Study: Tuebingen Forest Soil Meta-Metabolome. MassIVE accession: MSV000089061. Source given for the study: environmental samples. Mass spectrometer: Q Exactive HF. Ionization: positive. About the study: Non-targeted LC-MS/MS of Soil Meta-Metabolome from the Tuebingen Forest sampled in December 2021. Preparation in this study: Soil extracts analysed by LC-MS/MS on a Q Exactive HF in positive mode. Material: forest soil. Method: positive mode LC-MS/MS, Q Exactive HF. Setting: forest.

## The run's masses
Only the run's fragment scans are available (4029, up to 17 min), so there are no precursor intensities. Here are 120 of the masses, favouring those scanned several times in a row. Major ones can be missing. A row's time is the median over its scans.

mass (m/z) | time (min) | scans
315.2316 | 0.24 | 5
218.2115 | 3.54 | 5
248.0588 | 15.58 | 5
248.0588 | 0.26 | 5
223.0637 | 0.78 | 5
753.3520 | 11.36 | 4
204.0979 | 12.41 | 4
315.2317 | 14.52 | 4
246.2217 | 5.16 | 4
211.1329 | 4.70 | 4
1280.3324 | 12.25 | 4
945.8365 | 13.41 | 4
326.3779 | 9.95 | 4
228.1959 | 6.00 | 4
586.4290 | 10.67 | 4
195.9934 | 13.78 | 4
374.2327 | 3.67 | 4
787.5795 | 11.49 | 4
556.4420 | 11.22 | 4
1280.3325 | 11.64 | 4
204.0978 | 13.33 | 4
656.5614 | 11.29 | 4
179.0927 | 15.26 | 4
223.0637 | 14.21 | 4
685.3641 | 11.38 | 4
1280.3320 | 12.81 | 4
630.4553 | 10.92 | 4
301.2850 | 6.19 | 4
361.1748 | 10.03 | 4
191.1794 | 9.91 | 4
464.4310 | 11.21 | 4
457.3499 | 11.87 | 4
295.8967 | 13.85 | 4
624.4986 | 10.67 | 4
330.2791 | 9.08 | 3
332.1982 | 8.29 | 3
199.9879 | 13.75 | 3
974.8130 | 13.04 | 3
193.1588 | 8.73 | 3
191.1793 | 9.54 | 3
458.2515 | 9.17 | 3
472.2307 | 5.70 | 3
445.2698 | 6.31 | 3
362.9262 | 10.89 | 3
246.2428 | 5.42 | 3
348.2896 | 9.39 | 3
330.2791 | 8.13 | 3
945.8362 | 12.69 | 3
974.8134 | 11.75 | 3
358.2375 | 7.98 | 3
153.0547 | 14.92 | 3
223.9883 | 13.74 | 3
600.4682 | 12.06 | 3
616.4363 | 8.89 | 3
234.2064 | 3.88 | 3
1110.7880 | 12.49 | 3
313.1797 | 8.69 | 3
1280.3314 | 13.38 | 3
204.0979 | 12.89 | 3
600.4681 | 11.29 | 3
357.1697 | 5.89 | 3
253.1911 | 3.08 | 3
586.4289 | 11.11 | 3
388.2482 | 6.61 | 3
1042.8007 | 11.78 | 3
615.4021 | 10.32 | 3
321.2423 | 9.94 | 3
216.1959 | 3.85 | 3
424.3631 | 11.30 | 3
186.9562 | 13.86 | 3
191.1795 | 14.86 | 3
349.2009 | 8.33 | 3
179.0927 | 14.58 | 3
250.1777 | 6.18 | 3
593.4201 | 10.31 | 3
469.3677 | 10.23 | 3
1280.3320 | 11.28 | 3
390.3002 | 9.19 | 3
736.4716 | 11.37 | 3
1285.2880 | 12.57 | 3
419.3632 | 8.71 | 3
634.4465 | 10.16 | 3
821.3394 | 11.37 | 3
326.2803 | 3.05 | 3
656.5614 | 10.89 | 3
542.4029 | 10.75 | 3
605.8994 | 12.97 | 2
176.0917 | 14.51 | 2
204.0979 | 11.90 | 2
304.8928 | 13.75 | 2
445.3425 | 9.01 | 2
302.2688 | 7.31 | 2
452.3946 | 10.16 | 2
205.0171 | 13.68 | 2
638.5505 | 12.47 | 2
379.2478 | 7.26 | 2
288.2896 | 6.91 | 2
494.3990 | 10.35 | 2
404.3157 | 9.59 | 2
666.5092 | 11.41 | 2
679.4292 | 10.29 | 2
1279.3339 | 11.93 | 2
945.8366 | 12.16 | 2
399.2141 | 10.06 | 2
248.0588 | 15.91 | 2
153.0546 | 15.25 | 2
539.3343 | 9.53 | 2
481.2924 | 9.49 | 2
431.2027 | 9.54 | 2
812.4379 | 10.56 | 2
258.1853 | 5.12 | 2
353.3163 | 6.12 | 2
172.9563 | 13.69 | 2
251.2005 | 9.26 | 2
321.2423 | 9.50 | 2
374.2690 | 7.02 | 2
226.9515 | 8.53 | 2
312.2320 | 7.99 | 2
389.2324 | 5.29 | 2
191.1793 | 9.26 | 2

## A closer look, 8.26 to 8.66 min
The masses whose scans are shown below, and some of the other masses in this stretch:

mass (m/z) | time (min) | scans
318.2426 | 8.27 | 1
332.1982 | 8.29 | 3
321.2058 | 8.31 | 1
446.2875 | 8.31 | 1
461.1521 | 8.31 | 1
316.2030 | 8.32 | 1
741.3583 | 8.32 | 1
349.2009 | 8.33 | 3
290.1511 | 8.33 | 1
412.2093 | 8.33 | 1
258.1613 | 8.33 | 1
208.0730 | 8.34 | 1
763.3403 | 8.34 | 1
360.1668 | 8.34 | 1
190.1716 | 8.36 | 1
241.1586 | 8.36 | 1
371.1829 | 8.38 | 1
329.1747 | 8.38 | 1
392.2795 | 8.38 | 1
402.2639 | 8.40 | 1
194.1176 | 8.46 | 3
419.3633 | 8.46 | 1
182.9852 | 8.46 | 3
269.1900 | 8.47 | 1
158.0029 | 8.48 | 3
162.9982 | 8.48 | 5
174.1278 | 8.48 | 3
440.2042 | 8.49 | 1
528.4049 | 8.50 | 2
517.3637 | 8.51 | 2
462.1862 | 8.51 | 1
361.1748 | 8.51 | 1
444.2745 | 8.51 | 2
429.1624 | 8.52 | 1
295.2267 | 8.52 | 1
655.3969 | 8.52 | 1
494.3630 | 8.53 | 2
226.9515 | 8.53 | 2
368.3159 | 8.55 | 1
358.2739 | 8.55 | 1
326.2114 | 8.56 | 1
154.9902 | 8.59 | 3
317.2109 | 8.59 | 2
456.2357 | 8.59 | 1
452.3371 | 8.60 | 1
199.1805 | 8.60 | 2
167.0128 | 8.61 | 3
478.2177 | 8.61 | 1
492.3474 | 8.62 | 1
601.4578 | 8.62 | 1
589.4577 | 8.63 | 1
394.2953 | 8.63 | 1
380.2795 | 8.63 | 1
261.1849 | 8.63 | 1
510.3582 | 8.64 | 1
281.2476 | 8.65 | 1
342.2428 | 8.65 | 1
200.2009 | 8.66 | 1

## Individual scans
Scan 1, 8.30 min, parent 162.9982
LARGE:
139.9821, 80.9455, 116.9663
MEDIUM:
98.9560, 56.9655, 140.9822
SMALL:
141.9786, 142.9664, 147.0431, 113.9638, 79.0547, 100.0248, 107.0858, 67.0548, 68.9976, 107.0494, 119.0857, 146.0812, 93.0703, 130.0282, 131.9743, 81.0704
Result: Reads as inorganic or metal-containing ion. This scan alone may not settle the call. Estimated probability 0.78.

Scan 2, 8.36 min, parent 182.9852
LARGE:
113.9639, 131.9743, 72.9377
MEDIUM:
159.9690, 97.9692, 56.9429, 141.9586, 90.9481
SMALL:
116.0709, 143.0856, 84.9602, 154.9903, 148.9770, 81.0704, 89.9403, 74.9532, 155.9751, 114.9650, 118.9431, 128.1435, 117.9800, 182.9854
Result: Reads as inorganic or metal-containing ion. Estimated probability 0.80.

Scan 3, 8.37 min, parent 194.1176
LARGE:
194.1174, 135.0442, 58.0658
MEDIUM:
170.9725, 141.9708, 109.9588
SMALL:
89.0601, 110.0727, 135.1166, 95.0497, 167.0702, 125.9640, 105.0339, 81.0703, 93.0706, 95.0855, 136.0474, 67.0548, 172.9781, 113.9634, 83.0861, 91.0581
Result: Likely formula C11H15NO2 ([M+H]+, ion C11H16NO2+). Estimated probability 0.81.
Peaks:
- 58.0658 C3H8N+ loss of C8H8O2
- 67.0548 C5H7+ loss of C6H9NO2
- 81.0703 C6H9+ loss of C5H7NO2
- 83.0861 C6H11+ loss of C5H5NO2
- 93.0706 C7H9+ loss of C4H7NO2
- 95.0497 C6H7O+ loss of C5H9NO
- 95.0855 C7H11+ loss of C4H5NO2
- 105.0339 C7H5O+ loss of C4H11NO
- 135.0442 C8H7O2+ loss of C3H9N
- 135.1166 C10H15+ loss of CHNO2
- 194.1174 precursor

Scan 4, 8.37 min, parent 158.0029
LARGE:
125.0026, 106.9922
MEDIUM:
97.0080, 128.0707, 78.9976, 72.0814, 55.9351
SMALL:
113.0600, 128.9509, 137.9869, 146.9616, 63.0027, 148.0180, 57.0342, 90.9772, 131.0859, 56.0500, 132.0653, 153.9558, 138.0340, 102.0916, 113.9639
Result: No confident formula. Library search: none.

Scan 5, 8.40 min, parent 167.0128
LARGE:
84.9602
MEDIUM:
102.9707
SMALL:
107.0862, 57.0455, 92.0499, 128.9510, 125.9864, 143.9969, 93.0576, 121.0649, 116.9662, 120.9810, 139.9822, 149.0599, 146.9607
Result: Reads as inorganic or metal-containing ion. Estimated probability 0.80.

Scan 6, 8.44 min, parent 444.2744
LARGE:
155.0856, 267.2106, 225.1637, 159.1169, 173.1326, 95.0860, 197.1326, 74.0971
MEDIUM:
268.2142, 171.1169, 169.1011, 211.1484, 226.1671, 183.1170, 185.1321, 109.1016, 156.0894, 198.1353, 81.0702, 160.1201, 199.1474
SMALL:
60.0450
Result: Ion formula C26H38NO5+; adduct and structure open. Estimated probability 0.92.
Peaks:
- 60.0450 C2H6NO+
- 74.0971 C4H12N+
- 81.0702 C6H9+
- 95.0860 C7H11+
- 109.1016 C8H13+
- 155.0856 C12H11+
- 159.1169 C12H15+
- 169.1011 C13H13+
- 171.1169 C13H15+
- 173.1326 C13H17+
- 183.1170 C14H15+
- 185.1321 C14H17+
- 197.1326 C15H17+
- 211.1484 C16H19+
- 225.1637 C17H21+
- 267.2106 C20H27+ loss of C6H11NO5

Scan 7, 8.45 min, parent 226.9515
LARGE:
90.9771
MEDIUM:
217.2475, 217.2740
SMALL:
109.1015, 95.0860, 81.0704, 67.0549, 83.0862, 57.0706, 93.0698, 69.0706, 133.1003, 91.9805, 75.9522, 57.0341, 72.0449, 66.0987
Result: Reads as salt cluster ion. This scan alone may not settle the call. Estimated probability 0.95.

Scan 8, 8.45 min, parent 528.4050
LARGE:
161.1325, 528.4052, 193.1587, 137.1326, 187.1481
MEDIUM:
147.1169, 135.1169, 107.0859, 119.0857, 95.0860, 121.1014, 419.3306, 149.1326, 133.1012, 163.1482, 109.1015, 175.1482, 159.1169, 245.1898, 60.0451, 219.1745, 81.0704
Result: Ion formula C33H54NO4+; adduct and structure open. Estimated probability 0.90.
Peaks:
- 60.0451 C2H6NO+
- 81.0704 C6H9+
- 95.0860 C7H11+
- 107.0859 C8H11+
- 109.1015 C8H13+
- 119.0857 C9H11+
- 135.1169 C10H15+
- 137.1326 C10H17+
- 147.1169 C11H15+
- 149.1326 C11H17+
- 159.1169 C12H15+
- 161.1325 C12H17+
- 163.1482 C12H19+
- 175.1482 C13H19+
- 187.1481 C14H19+
- 193.1587 C13H21O+
- 219.1745 C15H23O+
- 245.1898 C17H25O+
- 419.3306 C30H43O+
- 528.4052 precursor

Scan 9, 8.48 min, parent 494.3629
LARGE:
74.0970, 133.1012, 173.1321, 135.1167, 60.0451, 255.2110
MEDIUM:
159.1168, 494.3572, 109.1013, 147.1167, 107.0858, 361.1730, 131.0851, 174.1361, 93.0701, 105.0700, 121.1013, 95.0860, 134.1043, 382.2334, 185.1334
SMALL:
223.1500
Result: Ion formula C32H48NO3+; adduct and structure open. Another ion of the same compound would help confirm this. Estimated probability 0.93.
Peaks:
- 60.0451 C2H6NO+
- 74.0970 C4H12N+
- 93.0701 C7H9+
- 95.0860 C7H11+
- 105.0700 C8H9+
- 107.0858 C8H11+
- 109.1013 C8H13+
- 131.0851 C10H11+
- 135.1167 C10H15+
- 147.1167 C11H15+
- 159.1168 C12H15+
- 173.1321 C13H17+
- 185.1334 C14H17+
- 255.2110 C19H27+

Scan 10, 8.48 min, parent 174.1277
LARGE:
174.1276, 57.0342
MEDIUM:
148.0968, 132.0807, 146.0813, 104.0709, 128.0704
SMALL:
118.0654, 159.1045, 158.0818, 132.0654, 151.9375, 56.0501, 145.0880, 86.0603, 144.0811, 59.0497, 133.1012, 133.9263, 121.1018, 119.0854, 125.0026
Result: Best ion formula, uncertain: C12H16N+.

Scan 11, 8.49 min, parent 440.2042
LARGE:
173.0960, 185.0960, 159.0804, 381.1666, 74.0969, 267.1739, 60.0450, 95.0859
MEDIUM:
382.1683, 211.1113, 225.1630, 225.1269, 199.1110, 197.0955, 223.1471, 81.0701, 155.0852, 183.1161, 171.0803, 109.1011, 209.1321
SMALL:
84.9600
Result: Fragments with one fitting formula: 173.0960 C12H13O+, 159.0804 C11H11O+, 109.1011 C8H13+, 95.0859 C7H11+, 81.0701 C6H9+, 74.0969 C4H12N+, 60.0450 C2H6NO+. No confident formula. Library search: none.

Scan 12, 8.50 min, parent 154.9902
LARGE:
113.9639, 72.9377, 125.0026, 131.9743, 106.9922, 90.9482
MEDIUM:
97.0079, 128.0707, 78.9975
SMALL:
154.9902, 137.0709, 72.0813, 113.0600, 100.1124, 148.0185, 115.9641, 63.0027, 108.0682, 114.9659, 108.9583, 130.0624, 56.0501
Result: Probably not a sample metabolite as such: iron adduct ion, FeC4H7N2O+. Estimated probability 0.90.

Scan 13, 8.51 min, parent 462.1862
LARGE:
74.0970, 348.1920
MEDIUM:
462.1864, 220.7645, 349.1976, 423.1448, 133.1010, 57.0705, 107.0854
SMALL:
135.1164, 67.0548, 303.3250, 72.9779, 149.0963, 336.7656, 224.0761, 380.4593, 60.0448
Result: Fragments with one fitting formula: 149.0963 C10H13O+, 107.0854 C8H11+, 74.0970 C4H12N+, 67.0548 C5H7+, 60.0448 C2H6NO+, 57.0705 C4H9+. No confident formula. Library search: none.

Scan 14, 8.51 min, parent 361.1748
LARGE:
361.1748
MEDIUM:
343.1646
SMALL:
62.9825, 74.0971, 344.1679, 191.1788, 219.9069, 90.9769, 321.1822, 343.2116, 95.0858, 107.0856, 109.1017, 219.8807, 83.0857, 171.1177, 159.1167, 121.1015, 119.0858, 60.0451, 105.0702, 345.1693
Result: Mass differences fit H2O to 343.1646. Fragments with one fitting formula: 109.1017 C8H13+, 107.0856 C8H11+, 95.0858 C7H11+. No confident formula. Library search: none.

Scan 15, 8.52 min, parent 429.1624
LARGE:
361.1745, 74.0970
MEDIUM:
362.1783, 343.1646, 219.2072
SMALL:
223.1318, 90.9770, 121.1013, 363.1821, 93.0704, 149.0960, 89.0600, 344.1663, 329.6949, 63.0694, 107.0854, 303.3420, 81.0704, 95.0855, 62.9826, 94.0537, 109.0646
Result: Fragments with one fitting formula: 74.0970 C4H12N+. Formula candidates: C18H29N4O4S2+, score 0.16. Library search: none.

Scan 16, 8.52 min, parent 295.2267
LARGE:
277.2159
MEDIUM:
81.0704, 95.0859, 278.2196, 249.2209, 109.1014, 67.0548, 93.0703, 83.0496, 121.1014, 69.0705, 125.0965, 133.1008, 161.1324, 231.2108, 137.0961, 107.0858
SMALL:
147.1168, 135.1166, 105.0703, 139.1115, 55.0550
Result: Ion formula C18H31O3+; adduct and structure open. Estimated probability 1.00.
Peaks:
- 55.0550 C4H7+
- 67.0548 C5H7+
- 69.0705 C5H9+
- 81.0704 C6H9+
- 83.0496 C5H7O+
- 93.0703 C7H9+
- 95.0859 C7H11+
- 105.0703 C8H9+ loss of C10H22O3
- 107.0858 C8H11+ loss of C10H20O3
- 109.1014 C8H13+ loss of C10H18O3
- 125.0965 C8H13O+ loss of C10H18O2
- 135.1166 C10H15+ loss of C8H16O3
- 137.0961 C9H13O+ loss of C9H18O2
- 139.1115 C9H15O+ loss of C9H16O2
- 147.1168 C11H15+ loss of C7H16O3
- 161.1324 C12H17+ loss of C6H14O3
- 231.2108 C17H27+ loss of CH2O2 + H2O
- 249.2209 C17H29O+ loss of CH2O2
- 277.2159 C18H29O2+ loss of H2O

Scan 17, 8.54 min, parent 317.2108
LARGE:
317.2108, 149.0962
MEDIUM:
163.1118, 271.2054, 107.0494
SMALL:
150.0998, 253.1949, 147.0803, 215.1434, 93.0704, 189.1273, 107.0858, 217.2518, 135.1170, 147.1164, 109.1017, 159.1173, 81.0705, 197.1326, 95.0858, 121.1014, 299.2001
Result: Likely formula C20H28O3 ([M+H]+, ion C20H29O3+). Estimated probability 0.99. Likely class: Prenol lipids.
Peaks:
- 81.0705 C6H9+
- 93.0704 C7H9+
- 95.0858 C7H11+
- 107.0494 C7H7O+
- 107.0858 C8H11+
- 109.1017 C8H13+
- 135.1170 C10H15+ loss of C10H14O3
- 147.0803 C10H11O+ loss of C10H18O2
- 147.1164 C11H15+ loss of C9H14O3
- 149.0962 C10H13O+ loss of C10H16O2
- 159.1173 C12H15+ loss of C8H14O3
- 163.1118 C11H15O+ loss of C9H14O2
- 189.1273 C13H17O+ loss of C7H12O2
- 197.1326 C15H17+ loss of C5H12O3
- 215.1434 C15H19O+ loss of C5H10O2
- 253.1949 C19H25+ loss of CH2O2 + H2O
- 271.2054 C19H27O+ loss of CH2O2
- 317.2108 precursor
Ranked candidates for C20H28O3 [M+H]+:
- CC(C)C1C=CC2=C(CCC3C(C)(C(=O)O)CCCC23C)C1=O 0.31
- C=CC1(C)CC2CCC3C(C)(C(=O)O)CCCC3(C)C2=CC1=O 0.13
- CC(C)C1=CC2=CCC3C(C)(C(=O)O)CCCC3(C)C2CC1=O 0.11
- C=C1C(=O)C23CCC1CC2C1(C)CCCC(C)(C(=O)O)C1CC3 0.07
- CC1=CC23CCC4C(C)(C(=O)O)CCCC4(C)C2CC1C(=O)C3 0.04
- other 0.34

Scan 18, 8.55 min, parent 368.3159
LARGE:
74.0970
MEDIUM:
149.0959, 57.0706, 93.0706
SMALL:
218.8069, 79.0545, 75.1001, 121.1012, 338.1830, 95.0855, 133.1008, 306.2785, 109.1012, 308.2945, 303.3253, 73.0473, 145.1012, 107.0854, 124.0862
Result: Likely formula C22H41NO3 ([M+H]+, ion C22H42NO3+). Estimated probability 0.84.
Peaks:
- 57.0706 C4H9+
- 74.0970 C4H12N+
- 79.0545 C6H7+
- 93.0706 C7H9+
- 149.0959 C10H13O+

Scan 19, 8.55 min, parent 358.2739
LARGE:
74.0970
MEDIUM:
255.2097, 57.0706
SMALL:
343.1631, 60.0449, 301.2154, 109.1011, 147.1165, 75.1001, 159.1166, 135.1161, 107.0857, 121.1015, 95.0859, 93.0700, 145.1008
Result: Ion formula C23H36NO2+; adduct and structure open. Another ion of the same compound would help confirm this. Estimated probability 0.91.
Peaks:
- 57.0706 C4H9+
- 60.0449 C2H6NO+
- 74.0970 C4H12N+
- 109.1011 C8H13+
- 147.1165 C11H15+

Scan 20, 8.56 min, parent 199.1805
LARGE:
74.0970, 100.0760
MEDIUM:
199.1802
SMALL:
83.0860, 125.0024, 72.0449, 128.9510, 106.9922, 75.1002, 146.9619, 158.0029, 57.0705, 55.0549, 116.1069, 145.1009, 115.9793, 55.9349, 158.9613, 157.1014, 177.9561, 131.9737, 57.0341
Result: Likely formula C11H22N2O ([M+H]+, ion C11H23N2O+). Estimated probability 0.97. Likely class: Organic carbonic acids and derivatives.
Peaks:
- 55.0549 C4H7+ loss of C7H16N2O
- 57.0705 C4H9+ loss of C7H14N2O
- 72.0449 C3H6NO+ loss of C8H17N
- 74.0970 C4H12N+ loss of C7H11NO
- 83.0860 C6H11+ loss of C5H12N2O
- 100.0760 C5H10NO+ loss of C6H13N
- 199.1802 precursor
Ranked candidates for C11H22N2O [M+H]+:
- 3-cyclohexyl-1,1-diethylurea, CCN(CC)C(=O)NC1CCCCC1 0.45
- other 0.55

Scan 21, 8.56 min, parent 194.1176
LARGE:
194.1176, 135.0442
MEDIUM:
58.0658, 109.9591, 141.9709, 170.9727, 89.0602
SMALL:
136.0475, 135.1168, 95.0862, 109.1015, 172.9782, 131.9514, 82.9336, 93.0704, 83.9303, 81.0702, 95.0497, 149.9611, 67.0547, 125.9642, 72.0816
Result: Ion formula C11H16NO2+; adduct and structure open. Estimated probability 0.96.
Peaks:
- 58.0658 C3H8N+ loss of C8H8O2
- 67.0547 C5H7+ loss of C6H9NO2
- 72.0816 C4H10N+ loss of C7H6O2
- 81.0702 C6H9+ loss of C5H7NO2
- 93.0704 C7H9+ loss of C4H7NO2
- 95.0497 C6H7O+ loss of C5H9NO
- 95.0862 C7H11+ loss of C4H5NO2
- 109.1015 C8H13+ loss of C3H3NO2
- 135.0442 C8H7O2+ loss of C3H9N
- 135.1168 C10H15+ loss of CHNO2
- 194.1176 precursor

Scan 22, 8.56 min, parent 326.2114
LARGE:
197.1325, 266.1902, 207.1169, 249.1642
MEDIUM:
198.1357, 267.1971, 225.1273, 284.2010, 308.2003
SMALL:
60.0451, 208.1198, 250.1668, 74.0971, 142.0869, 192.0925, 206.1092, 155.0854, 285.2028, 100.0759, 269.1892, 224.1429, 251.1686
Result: Likely formula C21H27NO2 ([M+H]+, ion C21H28NO2+). Estimated probability 0.83.
Peaks:
- 60.0451 C2H6NO+
- 74.0971 C4H12N+
- 142.0869 C7H12NO2+ loss of C14H16
- 155.0854 C12H11+ loss of C9H17NO2
- 197.1325 C15H17+ loss of C6H11NO2
- 207.1169 C16H15+ loss of C5H13NO2
- 225.1273 C16H17O+ loss of C5H11NO
- 249.1642 C19H21+ loss of C2H7NO2
- 266.1902 C19H24N+ loss of C2H4O2
- 284.2010 C19H26NO+ loss of C2H2O

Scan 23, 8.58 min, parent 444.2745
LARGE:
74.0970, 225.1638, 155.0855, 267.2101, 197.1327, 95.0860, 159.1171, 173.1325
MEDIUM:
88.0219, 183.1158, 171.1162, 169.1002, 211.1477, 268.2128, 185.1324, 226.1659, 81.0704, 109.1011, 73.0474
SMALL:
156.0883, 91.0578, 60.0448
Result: Ion formula C26H38NO5+; adduct and structure open. Estimated probability 0.92.
Peaks:
- 60.0448 C2H6NO+
- 74.0970 C4H12N+
- 81.0704 C6H9+
- 95.0860 C7H11+
- 109.1011 C8H13+
- 155.0855 C12H11+
- 159.1171 C12H15+
- 173.1325 C13H17+
- 185.1324 C14H17+
- 197.1327 C15H17+
- 211.1477 C16H19+
- 225.1638 C17H21+

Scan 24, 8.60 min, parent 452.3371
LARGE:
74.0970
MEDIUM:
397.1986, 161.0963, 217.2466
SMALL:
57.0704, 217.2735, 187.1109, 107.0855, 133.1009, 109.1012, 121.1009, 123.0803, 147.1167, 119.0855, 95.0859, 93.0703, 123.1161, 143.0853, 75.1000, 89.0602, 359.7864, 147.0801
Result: Best ion formula, uncertain: C26H46NO5+. Estimated probability 0.63.
Peaks:
- 57.0704 C4H9+
- 74.0970 C4H12N+
- 107.0855 C8H11+
- 109.1012 C8H13+
- 119.0855 C9H11+
- 123.0803 C8H11O+
- 147.1167 C11H15+
- 161.0963 C11H13O+

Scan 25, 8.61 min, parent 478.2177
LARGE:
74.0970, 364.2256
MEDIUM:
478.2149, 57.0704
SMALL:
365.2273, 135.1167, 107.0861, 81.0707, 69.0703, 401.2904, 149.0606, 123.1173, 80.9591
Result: Fragments with one fitting formula: 135.1167 C10H15+, 107.0861 C8H11+, 74.0970 C4H12N+, 69.0703 C5H9+, 57.0704 C4H9+. Formula candidates: C23H32N3O8+, score 0.32. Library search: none.

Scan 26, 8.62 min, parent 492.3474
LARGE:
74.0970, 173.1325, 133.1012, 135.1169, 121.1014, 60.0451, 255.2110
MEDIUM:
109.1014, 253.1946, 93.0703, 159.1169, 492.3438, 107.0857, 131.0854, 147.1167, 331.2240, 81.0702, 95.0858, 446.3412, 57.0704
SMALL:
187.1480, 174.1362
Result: Best ion formula, uncertain: C32H46NO3+. Another ion of the same compound would help confirm this. Estimated probability 0.90.
Peaks:
- 57.0704 C4H9+
- 60.0451 C2H6NO+
- 74.0970 C4H12N+
- 81.0702 C6H9+
- 93.0703 C7H9+
- 95.0858 C7H11+
- 107.0857 C8H11+
- 109.1014 C8H13+
- 131.0854 C10H11+
- 135.1169 C10H15+
- 147.1167 C11H15+
- 159.1169 C12H15+
- 173.1325 C13H17+
- 187.1480 C14H19+
- 255.2110 C19H27+
- 492.3438 precursor

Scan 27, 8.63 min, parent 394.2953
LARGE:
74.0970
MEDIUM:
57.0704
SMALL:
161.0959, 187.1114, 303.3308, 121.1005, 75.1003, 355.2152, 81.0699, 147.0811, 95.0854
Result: Ion formula C23H40NO4+; adduct and structure open. Estimated probability 0.99.
Peaks:
- 57.0704 C4H9+
- 74.0970 C4H12N+
- 161.0959 C11H13O+
- 187.1114 C13H15O+

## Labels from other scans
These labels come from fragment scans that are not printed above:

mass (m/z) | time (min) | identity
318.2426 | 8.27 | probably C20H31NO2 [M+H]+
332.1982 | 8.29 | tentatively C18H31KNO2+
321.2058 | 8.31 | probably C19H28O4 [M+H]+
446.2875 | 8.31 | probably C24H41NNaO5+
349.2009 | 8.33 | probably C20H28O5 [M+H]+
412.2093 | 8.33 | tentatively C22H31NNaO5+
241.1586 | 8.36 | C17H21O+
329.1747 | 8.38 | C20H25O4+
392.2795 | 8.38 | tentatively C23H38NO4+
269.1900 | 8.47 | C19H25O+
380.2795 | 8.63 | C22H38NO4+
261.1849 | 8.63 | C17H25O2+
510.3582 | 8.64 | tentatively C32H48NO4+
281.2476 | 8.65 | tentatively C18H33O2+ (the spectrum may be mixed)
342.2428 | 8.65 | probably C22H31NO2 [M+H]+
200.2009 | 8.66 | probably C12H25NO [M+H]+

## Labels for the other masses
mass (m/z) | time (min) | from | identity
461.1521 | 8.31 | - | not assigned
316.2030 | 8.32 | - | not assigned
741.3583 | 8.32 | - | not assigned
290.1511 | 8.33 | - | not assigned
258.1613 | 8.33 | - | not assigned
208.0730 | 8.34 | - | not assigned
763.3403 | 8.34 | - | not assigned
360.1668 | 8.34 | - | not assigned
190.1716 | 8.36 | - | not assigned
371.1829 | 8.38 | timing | probably [M+Na]+ of the molecule that gives 349.2009 (C20H28O5)
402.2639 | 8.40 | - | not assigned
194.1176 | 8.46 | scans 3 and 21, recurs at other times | probably C11H15NO2 [M+H]+ (perhaps background, or a peak's tail)
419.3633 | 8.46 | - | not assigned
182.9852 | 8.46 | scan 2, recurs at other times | probably an inorganic or metal-containing ion (perhaps background, or a peak's tail)
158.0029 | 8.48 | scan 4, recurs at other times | not assigned (perhaps background, or a peak's tail)
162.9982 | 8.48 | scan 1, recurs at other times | probably an inorganic or metal-containing ion (perhaps background, or a peak's tail)
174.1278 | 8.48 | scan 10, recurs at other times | tentatively C12H16N+ (perhaps background, or a peak's tail)
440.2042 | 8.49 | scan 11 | not assigned
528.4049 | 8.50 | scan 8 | C33H54NO4+
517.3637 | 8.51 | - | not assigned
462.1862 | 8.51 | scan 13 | not assigned
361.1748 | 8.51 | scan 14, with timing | probably [M+2Na-H]+ of the molecule that gives 317.2109 (C20H28O3)
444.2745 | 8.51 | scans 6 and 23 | C26H38NO5+
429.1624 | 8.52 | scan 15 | not assigned
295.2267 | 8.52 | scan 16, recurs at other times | C18H31O3+ (perhaps background, or a peak's tail)
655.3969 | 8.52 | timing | probably [2M+Na]+ of the molecule that gives 317.2109 (C20H28O3)
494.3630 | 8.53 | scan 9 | probably C32H48NO3+
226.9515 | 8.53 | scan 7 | probably a salt cluster ion
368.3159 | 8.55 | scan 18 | probably C22H41NO3 [M+H]+
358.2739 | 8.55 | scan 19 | probably C23H36NO2+
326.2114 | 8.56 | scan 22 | probably C21H27NO2 [M+H]+
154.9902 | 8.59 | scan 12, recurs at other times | probably an iron adduct ion (perhaps background, or a peak's tail)
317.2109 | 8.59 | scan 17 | probably C20H28O3 [M+H]+
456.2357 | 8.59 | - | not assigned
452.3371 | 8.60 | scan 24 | tentatively C26H46NO5+
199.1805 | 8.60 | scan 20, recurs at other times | probably C11H22N2O [M+H]+ (perhaps background, or a peak's tail)
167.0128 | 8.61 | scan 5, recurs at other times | probably an inorganic or metal-containing ion (perhaps background, or a peak's tail)
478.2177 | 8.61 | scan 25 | not assigned
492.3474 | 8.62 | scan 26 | tentatively C32H46NO3+
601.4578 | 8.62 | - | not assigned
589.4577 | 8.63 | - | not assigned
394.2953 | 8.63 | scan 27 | C23H40NO4+

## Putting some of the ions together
- At 8.33 min, 2 masses probably come from one molecule, C20H28O5: 349.2009 [M+H]+ and 371.1829 [M+Na]+.
- At 8.59 min, 3 masses probably come from one molecule, C20H28O3: 317.2109 [M+H]+, 361.1748 [M+2Na-H]+ and 655.3969 [2M+Na]+.